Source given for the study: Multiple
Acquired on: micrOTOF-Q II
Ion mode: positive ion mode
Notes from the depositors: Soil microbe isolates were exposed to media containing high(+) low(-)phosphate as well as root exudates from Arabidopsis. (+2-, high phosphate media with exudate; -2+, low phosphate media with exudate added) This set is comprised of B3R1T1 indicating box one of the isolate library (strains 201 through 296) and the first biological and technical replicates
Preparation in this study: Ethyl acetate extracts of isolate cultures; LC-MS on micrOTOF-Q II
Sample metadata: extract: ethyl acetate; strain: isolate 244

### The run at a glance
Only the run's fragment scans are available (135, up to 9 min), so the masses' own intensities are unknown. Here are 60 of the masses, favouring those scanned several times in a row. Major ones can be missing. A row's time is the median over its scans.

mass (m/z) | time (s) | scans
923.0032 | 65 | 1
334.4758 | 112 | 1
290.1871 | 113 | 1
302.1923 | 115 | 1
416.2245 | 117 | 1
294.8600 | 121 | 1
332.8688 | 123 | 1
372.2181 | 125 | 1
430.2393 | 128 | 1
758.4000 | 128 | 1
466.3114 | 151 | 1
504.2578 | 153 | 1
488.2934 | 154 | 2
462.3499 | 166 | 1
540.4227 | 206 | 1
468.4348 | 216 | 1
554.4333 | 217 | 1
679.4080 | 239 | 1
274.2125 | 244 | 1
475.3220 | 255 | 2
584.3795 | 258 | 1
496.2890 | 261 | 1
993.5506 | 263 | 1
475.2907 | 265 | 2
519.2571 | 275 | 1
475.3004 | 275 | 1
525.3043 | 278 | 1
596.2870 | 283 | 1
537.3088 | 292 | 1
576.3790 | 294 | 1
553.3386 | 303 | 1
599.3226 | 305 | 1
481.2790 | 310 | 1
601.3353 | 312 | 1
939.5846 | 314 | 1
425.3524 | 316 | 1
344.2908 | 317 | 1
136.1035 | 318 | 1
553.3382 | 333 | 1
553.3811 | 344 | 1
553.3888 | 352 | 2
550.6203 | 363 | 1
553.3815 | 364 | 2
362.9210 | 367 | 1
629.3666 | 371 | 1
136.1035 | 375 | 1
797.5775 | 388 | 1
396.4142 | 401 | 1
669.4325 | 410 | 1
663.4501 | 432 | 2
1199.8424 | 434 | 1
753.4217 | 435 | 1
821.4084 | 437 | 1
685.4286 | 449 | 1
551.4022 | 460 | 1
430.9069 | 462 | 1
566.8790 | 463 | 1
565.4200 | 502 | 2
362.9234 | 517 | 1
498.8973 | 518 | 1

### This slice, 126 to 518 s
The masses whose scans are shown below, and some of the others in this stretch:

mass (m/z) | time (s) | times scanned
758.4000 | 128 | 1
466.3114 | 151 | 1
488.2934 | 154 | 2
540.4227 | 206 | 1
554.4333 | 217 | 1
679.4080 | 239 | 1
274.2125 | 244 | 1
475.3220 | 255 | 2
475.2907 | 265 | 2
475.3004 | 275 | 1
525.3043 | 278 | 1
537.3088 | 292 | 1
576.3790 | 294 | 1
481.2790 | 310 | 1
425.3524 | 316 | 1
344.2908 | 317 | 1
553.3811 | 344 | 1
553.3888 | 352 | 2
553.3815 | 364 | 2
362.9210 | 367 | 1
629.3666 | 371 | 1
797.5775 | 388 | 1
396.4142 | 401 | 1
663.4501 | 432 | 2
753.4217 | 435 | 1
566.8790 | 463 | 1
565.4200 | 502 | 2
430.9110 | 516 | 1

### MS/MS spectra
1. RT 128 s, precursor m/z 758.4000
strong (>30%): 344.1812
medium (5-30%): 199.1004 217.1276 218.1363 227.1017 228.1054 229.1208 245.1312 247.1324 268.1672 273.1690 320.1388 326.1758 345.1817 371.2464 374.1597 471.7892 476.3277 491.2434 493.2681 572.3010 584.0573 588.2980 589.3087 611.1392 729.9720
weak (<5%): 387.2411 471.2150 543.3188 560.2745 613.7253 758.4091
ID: C37H56N7O10+; most likely C37H55N7O10 as [M+H]+. No structure assigned.
Structure candidates for C37H55N7O10 [M+H]+, most likely first:
- CC(NC(=O)C(N)C(C)C)C(=O)N1CCCC1C(=O)NC(Cc1ccccc1)C(=O)N1CCCC1C(=O)NC(CCC(=O)O)C(=O)NC(C(=O)O)C(C)C (in silico), p=0.22
- not listed, p=0.78
Peak formulas, by exact mass:
- 589.3087: C31H45N2O9+
- 758.4091: C37H56N7O10+ precursor

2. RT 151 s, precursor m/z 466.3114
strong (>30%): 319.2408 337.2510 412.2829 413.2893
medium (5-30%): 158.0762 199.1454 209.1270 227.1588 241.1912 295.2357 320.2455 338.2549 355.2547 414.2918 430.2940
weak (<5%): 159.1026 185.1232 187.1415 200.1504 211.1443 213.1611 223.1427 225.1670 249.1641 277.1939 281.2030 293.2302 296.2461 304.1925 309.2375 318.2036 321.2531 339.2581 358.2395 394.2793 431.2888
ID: Tentatively glycocholic acid, CC(CCC(=O)NCC(=O)O)C1CCC2C3C(O)CC4CC(O)CCC4(C)C3CC(O)C12C (C26H43NO6, [M+H]+).
Structure candidates for C26H43NO6 [M+H]+, most likely first:
- glycocholic acid, CC(CCC(=O)NCC(=O)O)C1CCC2C3C(O)CC4CC(O)CCC4(C)C3CC(O)C12C, p=0.54
- CC(CCC(=O)NCC(=O)O)C1CCC2C3(O)CCC4CC(O)CCC4(C)C3CC(O)C12C, p=0.13
- CC(CCC(=O)NCC(=O)O)C1CCC2C3CC(O)C4CC(O)CCC4(C)C3CC(O)C12C, p=0.03
- not listed, p=0.30
Peak formulas, by exact mass:
- 293.2302: C15H33O5+
- 304.1925: C18H26NO3+
- 319.2408: C24H31+
- 337.2510: C24H33O+
- 412.2829: C26H38NO3+ loss of 3 H2O
- 413.2893: C23H41O6+ loss of C3H3N
- 430.2940: C26H40NO4+ loss of 2 H2O

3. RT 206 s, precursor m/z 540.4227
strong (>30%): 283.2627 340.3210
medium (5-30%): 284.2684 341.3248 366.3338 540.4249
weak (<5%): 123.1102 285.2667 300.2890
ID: Tentative composition C31H58NO6+. This scan alone may not settle the call.
Structure candidates for C31H57NO6 [M+H]+, most likely first:
- CCCCCCCCCCCCCCCC(=O)OCCN1C(C)(C)CC(OC(=O)CCC(=O)O)CC1(C)C (in silico), p=0.16
- not listed, p=0.84
Peak formulas, by exact mass:
- 283.2627: C18H35O2+
- 340.3210: C21H42NO2+
- 366.3338: C23H44NO2+
- 540.4249: C31H58NO6+ precursor

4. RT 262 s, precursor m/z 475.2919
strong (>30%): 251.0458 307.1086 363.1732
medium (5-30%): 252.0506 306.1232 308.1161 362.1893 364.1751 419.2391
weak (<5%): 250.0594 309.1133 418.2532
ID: Tentatively bis(2,4-ditert-butylphenyl) hydrogen phosphate, CC(C)(C)c1ccc(OP(=O)(O)Oc2ccc(C(C)(C)C)cc2C(C)(C)C)c(C(C)(C)C)c1 (C28H43O4P, [M+H]+). Class: Organic phosphoric acids and derivatives.
Structure candidates for C28H43O4P [M+H]+, most likely first:
- bis(2,4-ditert-butylphenyl) hydrogen phosphate, CC(C)(C)c1ccc(OP(=O)(O)Oc2ccc(C(C)(C)C)cc2C(C)(C)C)c(C(C)(C)C)c1, p=0.57
- not listed, p=0.43
Peak formulas, by exact mass:
- 251.0458: C12H12O4P+
- 307.1086: C16H20O4P+
- 363.1732: C20H28O4P+
- 419.2391: C24H36O4P+ loss of C4H8

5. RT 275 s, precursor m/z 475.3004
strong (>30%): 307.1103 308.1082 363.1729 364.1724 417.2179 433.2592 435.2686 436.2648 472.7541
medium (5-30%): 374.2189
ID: Tentatively bis(2,4-ditert-butylphenyl) hydrogen phosphate, CC(C)(C)c1ccc(OP(=O)(O)Oc2ccc(C(C)(C)C)cc2C(C)(C)C)c(C(C)(C)C)c1 (C28H43O4P, [M+H]+). Class: Organic phosphoric acids and derivatives. This scan alone may not settle the call.
Structure candidates for C28H43O4P [M+H]+, most likely first:
- bis(2,4-ditert-butylphenyl) hydrogen phosphate, CC(C)(C)c1ccc(OP(=O)(O)Oc2ccc(C(C)(C)C)cc2C(C)(C)C)c(C(C)(C)C)c1, p=0.53
- not listed, p=0.47
Peak formulas, by exact mass:
- 307.1103: C16H20O4P+
- 363.1729: C20H28O4P+
- 417.2179: C24H34O4P+ loss of C4H10
- 435.2686: C25H40O4P+ loss of C3H4

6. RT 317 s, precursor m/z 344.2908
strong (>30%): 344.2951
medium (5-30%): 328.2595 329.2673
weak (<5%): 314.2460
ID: Tentative composition C23H38NO+.

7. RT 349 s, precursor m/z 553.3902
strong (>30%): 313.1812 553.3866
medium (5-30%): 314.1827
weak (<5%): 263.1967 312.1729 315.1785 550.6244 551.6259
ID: C30H58NaO5S+; most likely C30H58O5S as [M+Na]+. No structure assigned.
Structure candidates for C30H58O5S [M+Na]+, most likely first:
- Didodecyl 3,3'-sulphinylbispropionate, CCCCCCCCCCCCOC(=O)CC[S+]([O-])CCC(=O)OCCCCCCCCCCCC, p=0.37
- not listed, p=0.63
Peak formulas, by exact mass:
- 263.1967: C15H28NaO2+
- 553.3866: C30H58NaO5S+ precursor

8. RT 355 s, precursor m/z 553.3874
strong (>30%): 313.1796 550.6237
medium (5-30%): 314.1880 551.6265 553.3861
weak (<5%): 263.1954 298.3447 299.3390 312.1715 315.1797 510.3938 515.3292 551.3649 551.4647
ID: Tentative composition C30H58NaO5S+.
Structure candidates for C30H58O5S [M+Na]+, most likely first:
- Didodecyl 3,3'-sulphinylbispropionate, CCCCCCCCCCCCOC(=O)CC[S+]([O-])CCC(=O)OCCCCCCCCCCCC, p=0.41
- not listed, p=0.59

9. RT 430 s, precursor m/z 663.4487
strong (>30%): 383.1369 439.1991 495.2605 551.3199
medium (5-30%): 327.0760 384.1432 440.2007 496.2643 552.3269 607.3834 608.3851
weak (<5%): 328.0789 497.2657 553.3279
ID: Likely Tris(2,4-di-tert-butylphenyl)phosphate, CC(C)(C)c1ccc(OP(=O)(Oc2ccc(C(C)(C)C)cc2C(C)(C)C)Oc2ccc(C(C)(C)C)cc2C(C)(C)C)c(C(C)(C)C)c1 (C42H63O4P, [M+H]+). Class: Organic phosphoric acids and derivatives.
Structure candidates for C42H63O4P [M+H]+, most likely first:
- Tris(2,4-di-tert-butylphenyl)phosphate, CC(C)(C)c1ccc(OP(=O)(Oc2ccc(C(C)(C)C)cc2C(C)(C)C)Oc2ccc(C(C)(C)C)cc2C(C)(C)C)c(C(C)(C)C)c1, p=0.84
- not listed, p=0.16
Peak formulas, by exact mass:
- 327.0760: C18H16O4P+
- 383.1369: C22H24O4P+
- 439.1991: C26H32O4P+
- 495.2605: C30H40O4P+

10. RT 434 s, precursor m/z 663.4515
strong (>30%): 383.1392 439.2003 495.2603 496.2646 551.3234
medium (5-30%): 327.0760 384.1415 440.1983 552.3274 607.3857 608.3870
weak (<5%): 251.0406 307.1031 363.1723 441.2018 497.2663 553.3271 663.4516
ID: Likely Tris(2,4-di-tert-butylphenyl)phosphate, CC(C)(C)c1ccc(OP(=O)(Oc2ccc(C(C)(C)C)cc2C(C)(C)C)Oc2ccc(C(C)(C)C)cc2C(C)(C)C)c(C(C)(C)C)c1 (C42H63O4P, [M+H]+). Class: Organic phosphoric acids and derivatives.
Structure candidates for C42H63O4P [M+H]+, most likely first:
- Tris(2,4-di-tert-butylphenyl)phosphate, CC(C)(C)c1ccc(OP(=O)(Oc2ccc(C(C)(C)C)cc2C(C)(C)C)Oc2ccc(C(C)(C)C)cc2C(C)(C)C)c(C(C)(C)C)c1, p=0.84
- not listed, p=0.16
Peak formulas, by exact mass:
- 327.0760: C18H16O4P+
- 383.1392: C22H24O4P+
- 439.2003: C26H32O4P+
- 495.2603: C30H40O4P+
- 551.3234: C34H48O4P+
- 607.3857: C38H56O4P+ loss of C4H8
- 663.4516: C42H64O4P+ precursor

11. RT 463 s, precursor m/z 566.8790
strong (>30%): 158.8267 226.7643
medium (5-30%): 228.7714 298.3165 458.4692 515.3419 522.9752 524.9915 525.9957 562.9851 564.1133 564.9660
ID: Likely inorganic or metal-containing ion. This scan alone may not settle the call.

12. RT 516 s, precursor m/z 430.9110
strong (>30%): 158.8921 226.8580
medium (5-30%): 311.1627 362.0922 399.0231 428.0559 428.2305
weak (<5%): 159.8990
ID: Likely salt cluster ion.

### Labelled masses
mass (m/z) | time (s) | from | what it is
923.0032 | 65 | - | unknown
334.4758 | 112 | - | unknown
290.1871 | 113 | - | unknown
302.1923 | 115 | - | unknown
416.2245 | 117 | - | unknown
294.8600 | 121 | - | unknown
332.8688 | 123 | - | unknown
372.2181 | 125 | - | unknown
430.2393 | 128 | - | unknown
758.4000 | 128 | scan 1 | probably C37H55N7O10 [M+H]+
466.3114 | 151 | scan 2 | tentatively glycocholic acid, C26H43NO6 [M+H]+
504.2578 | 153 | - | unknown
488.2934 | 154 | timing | probably [M+Na]+ of the molecule that gives 466.3114 (tentatively glycocholic acid)
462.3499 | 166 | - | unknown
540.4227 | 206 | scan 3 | tentatively C31H58NO6+
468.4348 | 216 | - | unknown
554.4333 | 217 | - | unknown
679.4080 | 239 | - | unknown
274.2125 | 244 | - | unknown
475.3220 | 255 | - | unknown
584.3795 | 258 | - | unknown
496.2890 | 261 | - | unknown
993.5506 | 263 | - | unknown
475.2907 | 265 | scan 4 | tentatively bis(2,4-ditert-butylphenyl) hydrogen phosphate, C28H43O4P [M+H]+, usually a lab contaminant
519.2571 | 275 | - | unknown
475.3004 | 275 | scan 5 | tentatively bis(2,4-ditert-butylphenyl) hydrogen phosphate, C28H43O4P [M+H]+, usually a lab contaminant
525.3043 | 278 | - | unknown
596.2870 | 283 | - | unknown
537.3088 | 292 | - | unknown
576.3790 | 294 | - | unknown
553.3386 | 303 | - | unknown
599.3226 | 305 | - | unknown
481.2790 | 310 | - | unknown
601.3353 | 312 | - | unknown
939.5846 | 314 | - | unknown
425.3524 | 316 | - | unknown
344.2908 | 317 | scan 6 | tentatively C23H38NO+
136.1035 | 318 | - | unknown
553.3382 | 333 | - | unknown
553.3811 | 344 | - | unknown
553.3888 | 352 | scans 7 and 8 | probably C30H58O5S [M+Na]+
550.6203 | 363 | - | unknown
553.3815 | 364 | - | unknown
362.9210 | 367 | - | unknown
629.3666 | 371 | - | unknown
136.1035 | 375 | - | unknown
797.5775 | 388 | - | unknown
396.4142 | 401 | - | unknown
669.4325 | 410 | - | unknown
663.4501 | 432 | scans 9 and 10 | likely Tris(2,4-di-tert-butylphenyl)phosphate, C42H63O4P [M+H]+, usually a lab contaminant
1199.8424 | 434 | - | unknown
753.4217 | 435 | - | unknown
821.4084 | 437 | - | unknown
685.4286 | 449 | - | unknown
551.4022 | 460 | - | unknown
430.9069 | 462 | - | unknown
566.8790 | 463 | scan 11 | probably an inorganic or metal-containing ion
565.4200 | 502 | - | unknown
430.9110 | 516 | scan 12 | probably a salt cluster ion
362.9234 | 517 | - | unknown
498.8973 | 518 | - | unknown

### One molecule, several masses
- At 151 s, 2 masses probably come from one molecule, tentatively glycocholic acid (C26H43NO6): 466.3114 [M+H]+ and 488.2934 [M+Na]+.